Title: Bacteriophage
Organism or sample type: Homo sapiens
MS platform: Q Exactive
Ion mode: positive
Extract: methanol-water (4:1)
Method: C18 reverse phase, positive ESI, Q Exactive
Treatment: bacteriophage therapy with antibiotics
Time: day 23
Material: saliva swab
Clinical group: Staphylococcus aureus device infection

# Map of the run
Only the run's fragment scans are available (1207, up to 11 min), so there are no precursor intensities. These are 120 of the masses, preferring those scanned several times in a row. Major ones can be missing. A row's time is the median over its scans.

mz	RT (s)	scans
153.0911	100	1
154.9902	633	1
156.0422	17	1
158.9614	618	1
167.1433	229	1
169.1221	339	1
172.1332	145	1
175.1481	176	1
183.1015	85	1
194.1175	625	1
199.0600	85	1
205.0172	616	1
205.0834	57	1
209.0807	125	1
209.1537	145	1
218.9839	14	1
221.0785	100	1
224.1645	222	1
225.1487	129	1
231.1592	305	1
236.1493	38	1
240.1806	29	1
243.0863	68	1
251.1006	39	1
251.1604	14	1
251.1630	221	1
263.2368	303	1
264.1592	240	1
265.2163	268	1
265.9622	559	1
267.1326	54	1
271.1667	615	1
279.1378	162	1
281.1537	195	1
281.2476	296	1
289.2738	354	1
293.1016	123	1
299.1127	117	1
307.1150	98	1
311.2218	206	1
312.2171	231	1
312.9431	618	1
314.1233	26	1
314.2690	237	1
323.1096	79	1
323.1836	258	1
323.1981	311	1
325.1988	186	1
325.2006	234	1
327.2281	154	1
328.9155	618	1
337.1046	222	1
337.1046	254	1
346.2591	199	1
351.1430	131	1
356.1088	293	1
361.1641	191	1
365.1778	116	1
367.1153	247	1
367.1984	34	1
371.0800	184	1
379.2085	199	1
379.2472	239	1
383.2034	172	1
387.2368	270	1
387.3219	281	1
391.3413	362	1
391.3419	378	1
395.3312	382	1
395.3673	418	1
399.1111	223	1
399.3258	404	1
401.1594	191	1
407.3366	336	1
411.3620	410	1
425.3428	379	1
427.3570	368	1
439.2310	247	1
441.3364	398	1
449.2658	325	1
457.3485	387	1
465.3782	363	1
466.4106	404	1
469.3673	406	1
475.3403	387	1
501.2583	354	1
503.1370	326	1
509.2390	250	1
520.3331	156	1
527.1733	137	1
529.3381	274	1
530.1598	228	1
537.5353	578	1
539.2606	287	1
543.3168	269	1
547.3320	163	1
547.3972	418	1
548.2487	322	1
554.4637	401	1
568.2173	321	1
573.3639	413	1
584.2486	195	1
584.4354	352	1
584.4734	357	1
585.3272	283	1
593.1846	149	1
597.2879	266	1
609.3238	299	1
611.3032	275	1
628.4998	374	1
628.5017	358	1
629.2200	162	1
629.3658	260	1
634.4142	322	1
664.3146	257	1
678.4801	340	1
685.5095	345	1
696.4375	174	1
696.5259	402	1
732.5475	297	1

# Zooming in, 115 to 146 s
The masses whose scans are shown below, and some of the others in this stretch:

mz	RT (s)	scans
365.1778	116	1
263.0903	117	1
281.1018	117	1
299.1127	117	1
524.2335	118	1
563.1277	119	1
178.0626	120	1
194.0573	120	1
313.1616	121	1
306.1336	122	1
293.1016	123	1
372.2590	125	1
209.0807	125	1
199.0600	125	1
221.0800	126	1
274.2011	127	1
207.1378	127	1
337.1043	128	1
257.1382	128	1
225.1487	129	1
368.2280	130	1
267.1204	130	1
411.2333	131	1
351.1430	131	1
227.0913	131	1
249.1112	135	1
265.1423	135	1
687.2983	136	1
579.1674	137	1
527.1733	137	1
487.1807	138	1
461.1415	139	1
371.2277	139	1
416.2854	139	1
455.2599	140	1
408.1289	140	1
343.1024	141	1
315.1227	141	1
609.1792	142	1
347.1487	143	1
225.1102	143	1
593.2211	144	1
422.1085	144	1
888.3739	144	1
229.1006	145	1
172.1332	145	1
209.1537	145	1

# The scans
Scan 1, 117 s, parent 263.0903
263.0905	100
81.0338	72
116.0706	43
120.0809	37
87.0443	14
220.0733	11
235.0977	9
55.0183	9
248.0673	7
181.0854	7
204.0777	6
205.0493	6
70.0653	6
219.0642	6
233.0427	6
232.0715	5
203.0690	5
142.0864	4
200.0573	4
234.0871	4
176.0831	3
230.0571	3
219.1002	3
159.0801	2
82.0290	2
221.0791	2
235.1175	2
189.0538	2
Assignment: By mass alone: 142.0864 C7H12NO2+, 120.0809 C8H10N+, 116.0706 C5H10NO2+, 87.0443 C4H7O2+, 81.0338 C5H5O+, 70.0653 C4H8N+, 55.0183 C3H3O+. Formula: undetermined. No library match.

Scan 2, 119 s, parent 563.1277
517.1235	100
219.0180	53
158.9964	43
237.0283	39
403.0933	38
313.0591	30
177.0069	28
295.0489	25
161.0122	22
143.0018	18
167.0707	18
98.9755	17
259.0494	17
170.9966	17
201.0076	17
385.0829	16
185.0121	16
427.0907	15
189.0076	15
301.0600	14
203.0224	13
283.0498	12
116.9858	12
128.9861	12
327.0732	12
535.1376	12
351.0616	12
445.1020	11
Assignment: Precursor loses CH2O2 to 517.1235. By mass alone: 167.0707 C9H11O3+. Formula: undetermined. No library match.

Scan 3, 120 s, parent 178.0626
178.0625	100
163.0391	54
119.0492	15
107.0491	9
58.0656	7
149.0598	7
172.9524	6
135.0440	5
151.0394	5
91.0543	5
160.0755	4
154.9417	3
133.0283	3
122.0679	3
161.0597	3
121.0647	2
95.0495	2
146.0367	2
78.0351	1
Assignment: Likely calcium adduct ion: CaC4H14N2O3+.

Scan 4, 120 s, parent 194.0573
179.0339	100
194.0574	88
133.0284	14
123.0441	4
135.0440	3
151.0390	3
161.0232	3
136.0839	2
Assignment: Likely calcium adduct ion: CaC4H14N2O4+.

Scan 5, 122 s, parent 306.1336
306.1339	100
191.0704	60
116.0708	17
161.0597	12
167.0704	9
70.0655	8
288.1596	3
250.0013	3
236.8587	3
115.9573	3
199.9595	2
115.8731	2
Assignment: Tentatively nesocodin (oxo-form), COC1=CC(=CC=CN2CCCC2C(=O)O)C=C(OC)C1=O (C16H19NO5, [M+H]+). Class: Carboxylic acids and derivatives.
Peak assignments: 70.0655 C4H8N+; 116.0708 C5H10NO2+; 161.0597 C10H9O2+; 167.0704 C9H11O3+; 191.0704 C11H11O3+; 306.1339 precursor
Ranked candidates for C16H19NO5 [M+H]+: nesocodin (oxo-form), COC1=CC(=CC=CN2CCCC2C(=O)O)C=C(OC)C1=O (0.63); none of these (0.37)

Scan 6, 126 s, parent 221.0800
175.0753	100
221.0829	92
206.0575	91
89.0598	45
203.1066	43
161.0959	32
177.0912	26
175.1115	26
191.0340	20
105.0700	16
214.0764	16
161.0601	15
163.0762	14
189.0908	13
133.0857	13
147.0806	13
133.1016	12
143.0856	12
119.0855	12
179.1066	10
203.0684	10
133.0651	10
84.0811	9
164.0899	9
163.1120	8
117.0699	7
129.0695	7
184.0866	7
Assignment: Precursor loses CO2 to 177.0912, CH2O2 to 175.0753, C2H4O2 to 161.0601, C2H2O3 to 147.0806. Formula candidates: C12H13O4+ 0.87. If right, neutral C12H12O4, [M+H]+. Under C12H13O4+: fragments: 191.0340 C10H7O4+, 177.0912 C11H13O2+, 175.0753 C11H11O2+, 163.0762 C10H11O2+, 161.0601 C10H9O2+, 147.0806 C10H11O+, 143.0856 C11H11+, 133.1016 C10H13+, 133.0651 C9H9O+, 129.0695 C10H9+, 119.0855 C9H11+, 117.0699 C9H9+, 105.0700 C8H9+, 89.0598 C4H9O2+. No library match.

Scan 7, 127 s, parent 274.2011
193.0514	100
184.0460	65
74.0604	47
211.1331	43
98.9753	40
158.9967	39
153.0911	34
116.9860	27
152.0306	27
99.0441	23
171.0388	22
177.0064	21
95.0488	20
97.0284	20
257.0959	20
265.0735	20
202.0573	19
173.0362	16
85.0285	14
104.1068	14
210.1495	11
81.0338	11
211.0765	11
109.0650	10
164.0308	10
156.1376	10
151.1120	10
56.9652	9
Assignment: Ion formula C14H28NO4+; adduct and structure open. A better scan would help confirm this. Much of the strong signal is not assigned to this ion.

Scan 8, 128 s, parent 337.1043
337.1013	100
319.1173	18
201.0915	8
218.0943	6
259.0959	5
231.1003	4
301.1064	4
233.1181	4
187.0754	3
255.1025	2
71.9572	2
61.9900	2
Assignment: Likely calcium adduct ion: CaC11H23NO8+.

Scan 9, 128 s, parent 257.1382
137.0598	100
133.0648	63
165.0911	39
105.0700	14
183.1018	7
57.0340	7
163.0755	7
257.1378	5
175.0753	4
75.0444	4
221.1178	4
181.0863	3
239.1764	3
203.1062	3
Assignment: Tentatively 2-[4-(3-Hydroxypropyl)-2-methoxyphenoxy]-1,3-propanediol, COc1cc(CCCO)ccc1OC(CO)CO (C13H20O5, [M+H]+). Class: Phenol ethers.
Peak assignments: 57.0340 C3H5O+; 75.0444 C3H7O2+; 105.0700 C8H9+; 133.0648 C9H9O+; 137.0598 C8H9O2+; 163.0755 C10H11O2+; 165.0911 C10H13O2+ loss of C3H8O3; 175.0753 C11H11O2+; 183.1018 C10H15O3+ loss of C3H6O2; 257.1378 precursor
Ranked candidates for C13H20O5 [M+H]+: 2-[4-(3-Hydroxypropyl)-2-methoxyphenoxy]-1,3-propanediol, COc1cc(CCCO)ccc1OC(CO)CO (0.65); none of these (0.35)

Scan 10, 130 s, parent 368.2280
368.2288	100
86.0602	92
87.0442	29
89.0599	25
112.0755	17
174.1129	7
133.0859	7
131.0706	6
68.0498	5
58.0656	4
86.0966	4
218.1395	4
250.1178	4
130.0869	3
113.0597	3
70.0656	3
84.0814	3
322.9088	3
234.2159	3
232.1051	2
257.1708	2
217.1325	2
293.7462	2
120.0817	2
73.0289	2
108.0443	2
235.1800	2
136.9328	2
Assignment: Ion formula probably C16H34NO8+.
Peak assignments: 58.0656 C3H8N+; 68.0498 C4H6N+; 86.0602 C4H8NO+; 86.0966 C5H12N+; 87.0442 C4H7O2+; 89.0599 C4H9O2+; 112.0755 C6H10NO+; 131.0706 C6H11O3+; 133.0859 C6H13O3+; 174.1129 C8H16NO3+; 218.1395 C10H20NO4+; 368.2288 precursor
Ranked candidates for C16H33NO8 [M+H]+: NCCCC(=O)OCCOCCOCCOCCOCCOCCO (0.23); CC(=O)NCCOCCOCCOCCOCCOCCOCCO (in silico) (0.05); none of these (0.72)

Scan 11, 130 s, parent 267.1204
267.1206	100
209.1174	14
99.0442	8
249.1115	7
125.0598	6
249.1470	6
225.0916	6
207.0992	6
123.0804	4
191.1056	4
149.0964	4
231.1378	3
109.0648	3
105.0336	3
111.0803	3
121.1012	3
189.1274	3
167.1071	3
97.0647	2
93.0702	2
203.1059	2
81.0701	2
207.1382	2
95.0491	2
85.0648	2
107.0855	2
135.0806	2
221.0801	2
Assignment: Ion C12H20NaO5+, likely [M+Na]+ of C12H20O5; structure open.
Peak assignments: 81.0701 C6H9+; 85.0648 C5H9O+; 93.0702 C7H9+; 95.0491 C6H7O+; 97.0647 C6H9O+; 99.0442 C5H7O2+; 105.0336 C7H5O+; 107.0855 C8H11+; 109.0648 C7H9O+; 111.0803 C7H11O+; 121.1012 C9H13+; 123.0804 C8H11O+; 125.0598 C7H9O2+; 135.0806 C9H11O+; 149.0964 C10H13O+; 167.1071 C10H15O2+; 207.0992 C10H16NaO3+ loss of C2H4O2; 209.1174 C12H17O3+; 267.1206 precursor

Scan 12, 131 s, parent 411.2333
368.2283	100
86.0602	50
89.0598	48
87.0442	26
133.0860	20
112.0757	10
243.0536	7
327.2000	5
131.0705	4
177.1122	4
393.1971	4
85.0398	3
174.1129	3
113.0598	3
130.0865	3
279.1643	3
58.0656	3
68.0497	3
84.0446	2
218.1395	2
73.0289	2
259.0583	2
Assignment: Precursor loses HNCO to 368.2283. By mass alone: 133.0860 C6H13O3+, 112.0757 C6H10NO+, 89.0598 C4H9O2+, 87.0442 C4H7O2+, 86.0602 C4H8NO+. Formula candidates: C17H35N2O9+ 0.34. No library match.

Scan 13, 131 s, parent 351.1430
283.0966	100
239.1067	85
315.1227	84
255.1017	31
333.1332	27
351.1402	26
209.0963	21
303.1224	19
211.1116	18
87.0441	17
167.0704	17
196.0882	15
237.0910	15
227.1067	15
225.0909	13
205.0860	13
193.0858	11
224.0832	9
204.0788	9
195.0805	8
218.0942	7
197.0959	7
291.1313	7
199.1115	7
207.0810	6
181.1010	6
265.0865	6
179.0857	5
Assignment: Precursor loses H2O to 333.1332, 2 H2O to 315.1227, C6H10O4 to 205.0860. Formula candidates: C18H23O7+ 0.90. If right, neutral C18H22O7, [M+H]+. Under C18H23O7+: peaks explained: 333.1332 C18H21O6+, 315.1227 C18H19O5+, 303.1224 C17H19O5+, 283.0966 C17H15O4+, 265.0865 C17H13O3+, 255.1017 C16H15O3+, 239.1067 C16H15O2+, 237.0910 C16H13O2+, 227.1067 C15H15O2+, 225.0909 C15H13O2+, 211.1116 C15H15O+, 209.0963 C15H13O+, 207.0810 C15H11O+, 205.0860 C12H13O3+, 199.1115 C14H15O+, 197.0959 C14H13O+, 193.0858 C11H13O3+, 181.1010 C14H13+, 179.0857 C14H11+, 167.0704 C9H11O3+, 87.0441 C4H7O2+. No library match.

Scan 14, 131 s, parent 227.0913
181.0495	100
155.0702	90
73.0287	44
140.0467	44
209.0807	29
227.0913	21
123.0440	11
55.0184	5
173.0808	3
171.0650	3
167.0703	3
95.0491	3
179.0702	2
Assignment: [M+H]+ of C11H14O5, probably COc1cc(C(=O)CCO)cc(OC)c1O. Class: Organooxygen compounds.
Peak assignments: 55.0184 C3H3O+; 73.0287 C3H5O2+; 123.0440 C7H7O2+; 140.0467 C7H8O3+•; 155.0702 C8H11O3+ from *c1cc(OC)c(O)c(OC)c1; 181.0495 C9H9O4+ loss of C2H6O; 209.0807 C11H13O4+ loss of H2O; 227.0913 precursor
Ranked candidates for C11H14O5 [M+H]+: COc1cc(C(=O)CCO)cc(OC)c1O (0.73); none of these (0.27)

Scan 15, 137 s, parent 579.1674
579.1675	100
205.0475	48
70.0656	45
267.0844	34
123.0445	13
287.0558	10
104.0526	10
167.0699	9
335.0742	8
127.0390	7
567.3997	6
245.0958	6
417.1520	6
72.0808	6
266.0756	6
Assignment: By mass alone: 127.0390 C6H7O3+, 123.0445 C7H7O2+, 72.0808 C4H10N+, 70.0656 C4H8N+. Formula: undetermined. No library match.

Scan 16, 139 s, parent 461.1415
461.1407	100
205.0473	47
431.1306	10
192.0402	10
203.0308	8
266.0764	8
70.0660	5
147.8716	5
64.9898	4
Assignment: Precursor loses CH2O to 431.1306. Formula: undetermined. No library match.

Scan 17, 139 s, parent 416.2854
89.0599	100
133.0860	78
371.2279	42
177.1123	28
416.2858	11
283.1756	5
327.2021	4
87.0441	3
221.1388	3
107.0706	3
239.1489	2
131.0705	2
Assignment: Ion C18H42NO9+, likely [M+NH4]+ of C18H38O9; structure open.
Peak assignments: 89.0599 C4H9O2+; 133.0860 C6H13O3+; 177.1123 C8H17O4+; 283.1756 C12H27O7+; 371.2279 C16H35O9+ loss of C2H7N; 416.2858 precursor
Ranked candidates for C18H38O9 [M+NH4]+: 3,6,9,12,15,18,21,24-octaoxahexacosan-1-ol, CCOCCOCCOCCOCCOCCOCCOCCOCCO (0.41); none of these (0.59)

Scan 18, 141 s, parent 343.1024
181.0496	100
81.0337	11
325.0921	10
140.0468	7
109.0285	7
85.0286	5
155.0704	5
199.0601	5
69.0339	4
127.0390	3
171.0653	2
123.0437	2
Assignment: Tentatively COc1cc(C(=O)OCC2OC(O)C(O)C(O)C2O)cc(OC)c1O or a related isomer (C15H20O10, [M+H-H2O]+). Class: Tannins.
Peak assignments: 81.0337 C5H5O+; 85.0286 C4H5O2+; 109.0285 C6H5O2+; 155.0704 C8H11O3+; 181.0496 C9H9O4+; 199.0601 C9H11O5+; 325.0921 C15H17O8+ loss of H2O

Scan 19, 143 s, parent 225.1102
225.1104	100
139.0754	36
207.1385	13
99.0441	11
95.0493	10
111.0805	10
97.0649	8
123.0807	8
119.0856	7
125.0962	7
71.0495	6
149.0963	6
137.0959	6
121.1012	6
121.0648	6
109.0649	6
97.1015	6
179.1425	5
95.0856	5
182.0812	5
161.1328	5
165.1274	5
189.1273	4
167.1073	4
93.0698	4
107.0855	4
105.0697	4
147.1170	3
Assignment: Ion formula probably C10H18NaO4+. This spectrum alone may not be enough to confirm it.
Peak assignments: 71.0495 C4H7O+; 93.0698 C7H9+; 95.0493 C6H7O+; 95.0856 C7H11+; 97.0649 C6H9O+; 97.1015 C7H13+; 99.0441 C5H7O2+; 105.0697 C8H9+; 107.0855 C8H11+; 109.0649 C7H9O+; 111.0805 C7H11O+; 119.0856 C9H11+; 121.0648 C8H9O+; 121.1012 C9H13+; 123.0807 C8H11O+; 125.0962 C8H13O+; 137.0959 C9H13O+; 139.0754 C8H11O2+; 149.0963 C10H13O+; 167.1073 C10H15O2+; 225.1104 precursor

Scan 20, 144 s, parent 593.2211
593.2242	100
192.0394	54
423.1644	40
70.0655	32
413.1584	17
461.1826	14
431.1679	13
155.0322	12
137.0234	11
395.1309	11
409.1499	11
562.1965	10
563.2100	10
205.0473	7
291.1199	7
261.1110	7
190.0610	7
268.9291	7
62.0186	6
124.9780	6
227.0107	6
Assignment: Precursor loses CH2O to 563.2100, C6H10O5 to 431.1679, C6H12O6 to 413.1584. By mass alone: 70.0655 C4H8N+. Formula: undetermined. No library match.

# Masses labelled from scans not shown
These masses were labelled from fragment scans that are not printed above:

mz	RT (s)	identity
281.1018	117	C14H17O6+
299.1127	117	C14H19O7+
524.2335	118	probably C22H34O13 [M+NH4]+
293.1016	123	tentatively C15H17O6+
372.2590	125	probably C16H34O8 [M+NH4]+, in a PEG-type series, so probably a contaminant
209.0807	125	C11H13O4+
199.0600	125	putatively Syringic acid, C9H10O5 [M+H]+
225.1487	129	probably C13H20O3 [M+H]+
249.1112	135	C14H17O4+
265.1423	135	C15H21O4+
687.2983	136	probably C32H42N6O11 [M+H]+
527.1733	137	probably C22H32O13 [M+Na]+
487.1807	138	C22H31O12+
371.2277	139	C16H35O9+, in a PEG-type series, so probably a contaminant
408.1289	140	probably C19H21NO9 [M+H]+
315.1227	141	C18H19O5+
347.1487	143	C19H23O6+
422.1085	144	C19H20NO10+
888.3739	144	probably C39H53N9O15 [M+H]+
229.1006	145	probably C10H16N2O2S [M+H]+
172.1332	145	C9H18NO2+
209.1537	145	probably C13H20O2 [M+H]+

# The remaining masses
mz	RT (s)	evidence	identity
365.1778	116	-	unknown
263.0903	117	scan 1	unknown
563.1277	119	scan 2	unknown
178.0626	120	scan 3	probably a calcium adduct ion
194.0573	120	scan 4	probably a calcium adduct ion
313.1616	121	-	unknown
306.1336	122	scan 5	tentatively nesocodin (oxo-form), C16H19NO5 [M+H]+
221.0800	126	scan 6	unknown
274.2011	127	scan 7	probably C14H28NO4+ (the spectrum may be mixed)
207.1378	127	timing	probably [M+H-H2O]+ of the molecule that gives 225.1487 (C13H20O3)
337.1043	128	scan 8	probably a calcium adduct ion
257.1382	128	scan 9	tentatively 2-[4-(3-Hydroxypropyl)-2-methoxyphenoxy]-1,3-propanediol, C13H20O5 [M+H]+
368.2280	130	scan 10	tentatively C16H34NO8+
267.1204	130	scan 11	probably C12H20O5 [M+Na]+
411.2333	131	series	probably an ethoxylated polymer, in a series 44.026 Da apart in neutral mass
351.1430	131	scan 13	unknown
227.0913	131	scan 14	likely COc1cc(C(=O)CCO)cc(OC)c1O, C11H14O5 [M+H]+
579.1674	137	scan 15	unknown
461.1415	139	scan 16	unknown
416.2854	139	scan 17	probably C18H38O9 [M+NH4]+, in a PEG-type series, so probably a contaminant
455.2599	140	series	probably an ethoxylated polymer, in a series 44.026 Da apart in neutral mass
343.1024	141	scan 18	tentatively COc1cc(C(=O)OCC2OC(O)C(O)C(O)C2O)cc(OC)c1O or an isomer, C15H20O10 [M+H-H2O]+
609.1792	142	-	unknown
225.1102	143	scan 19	tentatively C10H18NaO4+
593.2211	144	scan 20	unknown

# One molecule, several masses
- At 129 s, 2 masses probably come from one molecule, C13H20O3: 225.1487 [M+H]+ and 207.1378 [M+H-H2O]+.